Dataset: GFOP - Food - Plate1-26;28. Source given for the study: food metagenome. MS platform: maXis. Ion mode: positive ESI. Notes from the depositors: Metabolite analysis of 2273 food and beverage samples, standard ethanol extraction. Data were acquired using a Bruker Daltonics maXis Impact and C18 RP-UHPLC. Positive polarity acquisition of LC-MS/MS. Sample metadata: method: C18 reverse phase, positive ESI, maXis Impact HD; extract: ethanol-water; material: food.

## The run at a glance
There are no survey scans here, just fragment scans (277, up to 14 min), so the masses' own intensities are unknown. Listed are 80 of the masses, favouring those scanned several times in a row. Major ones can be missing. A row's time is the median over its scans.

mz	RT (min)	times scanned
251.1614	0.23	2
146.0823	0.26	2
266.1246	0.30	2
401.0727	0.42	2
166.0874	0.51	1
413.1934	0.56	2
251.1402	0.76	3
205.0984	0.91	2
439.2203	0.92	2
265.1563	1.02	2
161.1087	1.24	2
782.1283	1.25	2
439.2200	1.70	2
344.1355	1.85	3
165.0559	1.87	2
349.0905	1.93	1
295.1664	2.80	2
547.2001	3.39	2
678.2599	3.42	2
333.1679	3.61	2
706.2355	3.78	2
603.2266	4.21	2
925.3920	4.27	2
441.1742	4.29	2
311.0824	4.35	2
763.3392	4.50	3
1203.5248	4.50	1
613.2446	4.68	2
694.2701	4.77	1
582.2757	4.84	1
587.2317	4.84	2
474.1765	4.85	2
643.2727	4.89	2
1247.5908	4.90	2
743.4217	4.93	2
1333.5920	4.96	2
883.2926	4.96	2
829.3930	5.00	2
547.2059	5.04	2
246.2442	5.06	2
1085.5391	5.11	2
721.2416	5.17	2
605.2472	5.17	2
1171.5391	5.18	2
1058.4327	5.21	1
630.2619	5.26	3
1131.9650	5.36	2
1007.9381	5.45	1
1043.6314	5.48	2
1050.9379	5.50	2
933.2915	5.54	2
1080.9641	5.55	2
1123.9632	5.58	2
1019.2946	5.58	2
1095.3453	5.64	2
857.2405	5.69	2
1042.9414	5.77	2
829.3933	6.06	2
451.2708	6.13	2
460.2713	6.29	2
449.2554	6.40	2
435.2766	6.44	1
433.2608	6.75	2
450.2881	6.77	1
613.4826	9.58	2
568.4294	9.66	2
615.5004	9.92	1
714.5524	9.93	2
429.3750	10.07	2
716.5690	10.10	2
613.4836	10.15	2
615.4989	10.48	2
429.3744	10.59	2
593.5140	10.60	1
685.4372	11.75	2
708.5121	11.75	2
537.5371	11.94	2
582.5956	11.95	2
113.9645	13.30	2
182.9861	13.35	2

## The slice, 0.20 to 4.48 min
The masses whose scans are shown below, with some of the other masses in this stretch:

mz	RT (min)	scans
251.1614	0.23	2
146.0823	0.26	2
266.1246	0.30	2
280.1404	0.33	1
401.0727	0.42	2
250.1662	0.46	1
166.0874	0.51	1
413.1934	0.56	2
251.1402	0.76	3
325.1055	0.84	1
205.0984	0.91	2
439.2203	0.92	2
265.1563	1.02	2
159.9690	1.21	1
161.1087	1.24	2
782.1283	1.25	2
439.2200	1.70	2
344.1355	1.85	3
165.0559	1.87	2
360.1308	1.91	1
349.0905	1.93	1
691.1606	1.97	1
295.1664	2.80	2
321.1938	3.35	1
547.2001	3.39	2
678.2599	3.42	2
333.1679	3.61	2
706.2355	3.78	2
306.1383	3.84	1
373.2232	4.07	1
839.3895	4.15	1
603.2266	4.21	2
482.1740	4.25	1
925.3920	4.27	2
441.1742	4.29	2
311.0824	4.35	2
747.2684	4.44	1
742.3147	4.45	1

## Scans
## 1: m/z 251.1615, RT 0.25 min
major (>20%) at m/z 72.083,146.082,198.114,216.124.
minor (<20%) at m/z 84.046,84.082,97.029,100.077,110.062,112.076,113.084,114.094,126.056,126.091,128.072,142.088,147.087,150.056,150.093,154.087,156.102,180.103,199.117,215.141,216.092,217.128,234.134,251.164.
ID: Likely formula C10H22N2O5 ([M+H]+, ion C10H23N2O5+). (p = 0.94).
Peaks:
- m/z 84.046 C4H6NO+
- m/z 84.082 C5H10N+
- m/z 97.029 C5H5O2+
- m/z 100.077 C5H10NO+
- m/z 110.062 C6H8NO+
- m/z 112.076 C6H10NO+
- m/z 126.056 C6H8NO2+
- m/z 128.072 C6H10NO2+
- m/z 146.082 C6H12NO3+
- m/z 150.093 C9H12NO+
- m/z 154.087 C8H12NO2+
- m/z 156.102 C8H14NO2+
- m/z 180.103 C10H14NO2+
- m/z 198.114 C10H16NO3+
- m/z 215.141 C10H19N2O3+
- m/z 216.124 C10H18NO4+
- m/z 251.164 C10H23N2O5+ precursor
Structure candidates for C10H22N2O5 [M+H]+, most likely first:
- NCCCCNCC(=O)C(O)C(O)C(O)CO (in silico) 0.10
- NCCCCNCC1(O)OCC(O)C(O)C1O (in silico) 0.06
- NCCCCNC(C=O)C(O)C(O)C(O)CO (in silico) 0.04
- something else 0.80

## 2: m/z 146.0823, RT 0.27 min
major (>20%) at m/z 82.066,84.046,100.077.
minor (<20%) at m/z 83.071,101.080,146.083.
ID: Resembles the [M+H]+ spectrum of threonine (CC(O)C(N)C(=O)O, m/z 120.0655); the precursor differs by +C2H2. Ion C6H12NO3+, neutral C6H11NO3. Suggests C2H2 more (two carbons and a double bond). Treat the relationship as a lead only.
Peaks:
- m/z 82.066 C5H8N+
- m/z 84.046 C4H6NO+
- m/z 100.077 C5H10NO+
- m/z 146.083 C6H12NO3+ precursor

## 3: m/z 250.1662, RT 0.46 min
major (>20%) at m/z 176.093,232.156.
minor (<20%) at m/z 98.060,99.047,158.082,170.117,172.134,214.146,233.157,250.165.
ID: Likely formula C11H23NO5 ([M+H]+, ion C11H24NO5+). (p = 0.99). Class: Organooxygen compounds.
Peaks:
- m/z 98.060 C5H8NO+
- m/z 172.134 C9H18NO2+
- m/z 176.093 C7H14NO4+
- m/z 214.146 C11H20NO3+
- m/z 232.156 C11H22NO4+
- m/z 250.165 C11H24NO5+ precursor
Structure candidates for C11H23NO5 [M+H]+, most likely first:
- 3,4,5,6-tetrahydroxy-2-(pentylamino)hexanal, CCCCCNC(C=O)C(O)C(O)C(O)CO 0.17
- CC(C)CCNC(C=O)C(O)C(O)C(O)CO (in silico) 0.06
- CC(C)CCNCC1OC(O)(CO)C(O)C1O 0.04
- something else 0.73

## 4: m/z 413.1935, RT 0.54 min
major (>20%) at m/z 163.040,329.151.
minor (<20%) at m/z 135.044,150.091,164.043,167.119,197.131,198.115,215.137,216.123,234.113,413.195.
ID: Likely formula C19H28N2O8 ([M+H]+, ion C19H29N2O8+). (p = 0.95).
Peaks:
- m/z 135.044 C8H7O2+
- m/z 163.040 C9H7O3+
- m/z 167.119 C9H15N2O+
- m/z 197.131 C10H17N2O2+
- m/z 216.123 C10H18NO4+
- m/z 234.113 C13H16NO3+
- m/z 329.151 C18H21N2O4+
- m/z 413.195 C19H29N2O8+ precursor
Structure candidates for C19H28N2O8 [M+H]+, most likely first:
- O=C(C=Cc1ccc(O)c(O)c1)NCCCCNCC(=O)C(O)C(O)C(O)CO (in silico) 0.17
- something else 0.83

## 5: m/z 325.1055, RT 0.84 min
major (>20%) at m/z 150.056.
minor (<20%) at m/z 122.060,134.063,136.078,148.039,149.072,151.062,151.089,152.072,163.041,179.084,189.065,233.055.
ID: Ion formula C14H17N2O7+; adduct and structure open. (p = 0.99).
Peaks:
- m/z 122.060 C7H8NO+
- m/z 149.072 C8H9N2O+
- m/z 150.056 C8H8NO2+
- m/z 152.072 C8H10NO2+
- m/z 163.041 C9H7O3+
- m/z 179.084 C9H11N2O2+

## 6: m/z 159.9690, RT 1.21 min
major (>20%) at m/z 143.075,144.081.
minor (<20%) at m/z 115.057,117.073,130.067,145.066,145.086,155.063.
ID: No confident match or formula.

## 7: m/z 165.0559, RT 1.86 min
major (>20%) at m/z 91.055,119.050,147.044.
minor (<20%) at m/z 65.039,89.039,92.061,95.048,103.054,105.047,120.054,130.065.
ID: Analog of 2-Hydroxyphenylacetic acid (O=C(O)Cc1ccccc1O); mass difference +12.0000, +C. Formula C9H8O3, [M+H]+. The formula is firmer than the structure.
Peaks:
- m/z 89.039 C7H5+
- m/z 91.055 C7H7+
- m/z 119.050 C8H7O+

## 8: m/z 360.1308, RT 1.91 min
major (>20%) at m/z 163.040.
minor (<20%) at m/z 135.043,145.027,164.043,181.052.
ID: Not annotated.

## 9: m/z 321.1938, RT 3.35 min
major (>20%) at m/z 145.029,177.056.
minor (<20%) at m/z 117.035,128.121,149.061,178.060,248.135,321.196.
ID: Likely formula C16H24N4O3 ([M+H]+, ion C16H25N4O3+). (p = 0.97). Class: Cinnamic acids and derivatives.
Peaks:
- m/z 117.035 C8H5O+
- m/z 145.029 C9H5O2+
- m/z 149.061 C9H9O2+
- m/z 177.056 C10H9O3+
- m/z 321.196 C16H25N4O3+ precursor
Structure candidates for C16H24N4O3 [M+H]+, most likely first:
- CN=C(N)NCCCCNC(=O)C=Cc1ccc(O)c(OC)c1 (in silico) 0.20
- something else 0.80

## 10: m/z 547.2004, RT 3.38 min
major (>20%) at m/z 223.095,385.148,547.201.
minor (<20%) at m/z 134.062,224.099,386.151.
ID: Likely formula C22H36O14 ([M+Na]+, ion C22H36NaO14+). (p = 0.98).
Peaks:
- m/z 223.095 C10H16NaO4+
- m/z 385.148 C16H26NaO9+
- m/z 547.201 C22H36NaO14+ precursor

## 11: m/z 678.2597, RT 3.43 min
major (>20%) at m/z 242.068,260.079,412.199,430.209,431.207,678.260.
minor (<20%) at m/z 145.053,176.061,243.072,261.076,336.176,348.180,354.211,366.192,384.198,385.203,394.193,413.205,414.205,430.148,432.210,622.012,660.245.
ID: Formula candidates: C36H40NO12+, score 0.61. The first would be C36H39NO12 as [M+H]+. If C36H40NO12+: assigned product ions: 660.245 C36H38NO11+, 431.207 C31H27O2+, 430.209 C20H32NO9+, 412.199 C20H30NO8+, 384.198 C26H26NO2+, 354.211 C22H28NO3+, 336.176 C25H22N+, 260.079 C10H14NO7+, 242.068 C10H12NO6+.

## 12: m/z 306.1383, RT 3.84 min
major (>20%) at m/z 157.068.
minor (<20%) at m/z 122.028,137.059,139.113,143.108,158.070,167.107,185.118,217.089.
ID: Ion formula C13H24NO5S+; adduct and structure open. (p = 0.93). Class: Carboxylic acids and derivatives.
Peaks:
- m/z 122.028 C3H8NO2S+
- m/z 139.113 C9H15O+
- m/z 143.108 C8H15O2+
- m/z 157.068 C8H13OS+
- m/z 167.107 C10H15O2+
- m/z 185.118 C10H17O3+

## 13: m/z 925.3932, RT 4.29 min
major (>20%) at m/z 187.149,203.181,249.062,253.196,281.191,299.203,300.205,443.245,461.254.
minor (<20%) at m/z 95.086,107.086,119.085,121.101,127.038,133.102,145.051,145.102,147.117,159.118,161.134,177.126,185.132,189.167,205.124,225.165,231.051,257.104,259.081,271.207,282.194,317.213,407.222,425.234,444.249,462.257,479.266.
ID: By mass alone: 161.134 C12H17+, 159.118 C12H15+, 145.102 C11H13+, 133.102 C10H13+, 107.086 C8H11+, 95.086 C7H11+.

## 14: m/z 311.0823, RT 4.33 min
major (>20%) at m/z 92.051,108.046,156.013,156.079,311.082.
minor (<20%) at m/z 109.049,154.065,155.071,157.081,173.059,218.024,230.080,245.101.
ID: Likely Sulfadimethoxine, COc1cc(NS(=O)(=O)c2ccc(N)cc2)nc(OC)n1 (C12H14N4O4S, [M+H]+). (p = 0.79). Class: Benzene and substituted derivatives.
Peaks:
- m/z 92.051 C6H6N+ (*c1ccc(N)cc1)
- m/z 108.046 C6H6NO+
- m/z 155.071 C8H11O3+
- m/z 156.013 C6H6NO2S+ (*S(=O)(=O)c1ccc(N)cc1)
- m/z 156.079 C6H10N3O2+ (*Nc1cc(OC)nc(OC)n1)
- m/z 173.059 C9H7N3O+•
- m/z 218.024 C6H8N3O4S+ (*S(=O)(=O)Nc1cc(OC)nc(OC)n1)
- m/z 311.082 C12H15N4O4S+ precursor
Structure candidates for C12H14N4O4S [M+H]+, most likely first:
- Sulfadimethoxine, COc1cc(NS(=O)(=O)c2ccc(N)cc2)nc(OC)n1 0.79
- sulphamoprine, COc1cc(OC)nc(NS(=O)(=O)c2ccc(N)cc2)n1 0.09
- Sulfadoxine, COc1ncnc(NS(=O)(=O)c2ccc(N)cc2)c1OC 0.05
- something else 0.07

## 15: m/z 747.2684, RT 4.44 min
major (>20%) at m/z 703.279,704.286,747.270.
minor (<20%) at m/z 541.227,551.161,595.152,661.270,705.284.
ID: Mass differences fit CO2 to 703.279, C3H2O3 to 661.270.

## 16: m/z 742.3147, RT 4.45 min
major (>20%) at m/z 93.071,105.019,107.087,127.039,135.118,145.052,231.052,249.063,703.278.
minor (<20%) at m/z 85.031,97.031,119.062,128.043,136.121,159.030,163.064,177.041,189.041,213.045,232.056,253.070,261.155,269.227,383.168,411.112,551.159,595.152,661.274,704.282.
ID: Ion formula probably C31H52NO19+. (p = 0.62). Class: Prenol lipids.
Peaks:
- m/z 93.071 C7H9+
- m/z 105.019 C3H5O4+
- m/z 107.087 C8H11+
- m/z 127.039 C6H7O3+
- m/z 135.118 C10H15+
- m/z 159.030 C6H7O5+
- m/z 177.041 C6H9O6+
- m/z 189.041 C7H9O6+
- m/z 231.052 C9H11O7+
- m/z 249.063 C9H13O8+
- m/z 269.227 C20H29+
- m/z 383.168 C26H23O3+
- m/z 661.274 C30H45O16+

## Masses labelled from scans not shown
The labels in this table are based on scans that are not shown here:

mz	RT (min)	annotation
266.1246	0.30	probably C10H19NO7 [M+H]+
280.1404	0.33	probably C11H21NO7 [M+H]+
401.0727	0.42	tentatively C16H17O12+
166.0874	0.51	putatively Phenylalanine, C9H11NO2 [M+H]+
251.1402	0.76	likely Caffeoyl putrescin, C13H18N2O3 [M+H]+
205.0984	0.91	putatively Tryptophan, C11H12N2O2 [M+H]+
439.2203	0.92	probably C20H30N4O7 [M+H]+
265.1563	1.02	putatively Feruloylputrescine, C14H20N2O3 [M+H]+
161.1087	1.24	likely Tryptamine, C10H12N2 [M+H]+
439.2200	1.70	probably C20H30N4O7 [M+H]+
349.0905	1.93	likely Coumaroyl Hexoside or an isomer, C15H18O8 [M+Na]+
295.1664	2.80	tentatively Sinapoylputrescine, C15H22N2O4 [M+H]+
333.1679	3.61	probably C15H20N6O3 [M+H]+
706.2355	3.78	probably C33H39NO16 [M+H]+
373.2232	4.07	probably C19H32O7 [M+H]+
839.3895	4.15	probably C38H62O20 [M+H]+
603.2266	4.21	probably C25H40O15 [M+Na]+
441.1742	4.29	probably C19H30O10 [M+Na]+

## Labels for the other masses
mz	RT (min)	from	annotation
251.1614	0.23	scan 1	probably C10H22N2O5 [M+H]+
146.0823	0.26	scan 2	probably C6H11NO3 [M+H]+
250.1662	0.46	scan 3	probably C11H23NO5 [M+H]+
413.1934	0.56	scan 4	probably C19H28N2O8 [M+H]+
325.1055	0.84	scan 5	C14H17N2O7+
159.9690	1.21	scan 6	unassigned
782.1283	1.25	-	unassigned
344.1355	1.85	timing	probably [M+NH4]+ of the molecule that gives 349.0905 (likely Coumaroyl Hexoside or an isomer)
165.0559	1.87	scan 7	probably C9H8O3 [M+H]+
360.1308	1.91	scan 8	unassigned
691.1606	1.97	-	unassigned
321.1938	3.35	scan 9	probably C16H24N4O3 [M+H]+
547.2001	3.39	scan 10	probably C22H36O14 [M+Na]+
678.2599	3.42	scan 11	unassigned
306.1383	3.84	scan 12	C13H24NO5S+
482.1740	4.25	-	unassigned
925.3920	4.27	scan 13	unassigned
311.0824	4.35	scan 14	likely Sulfadimethoxine, C12H14N4O4S [M+H]+, often an added standard
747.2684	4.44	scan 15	unassigned
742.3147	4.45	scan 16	tentatively C31H52NO19+

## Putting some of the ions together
- At 1.93 min, 2 masses probably come from one molecule, likely Coumaroyl Hexoside or an isomer (C15H18O8): 349.0905 [M+Na]+ and 344.1355 [M+NH4]+.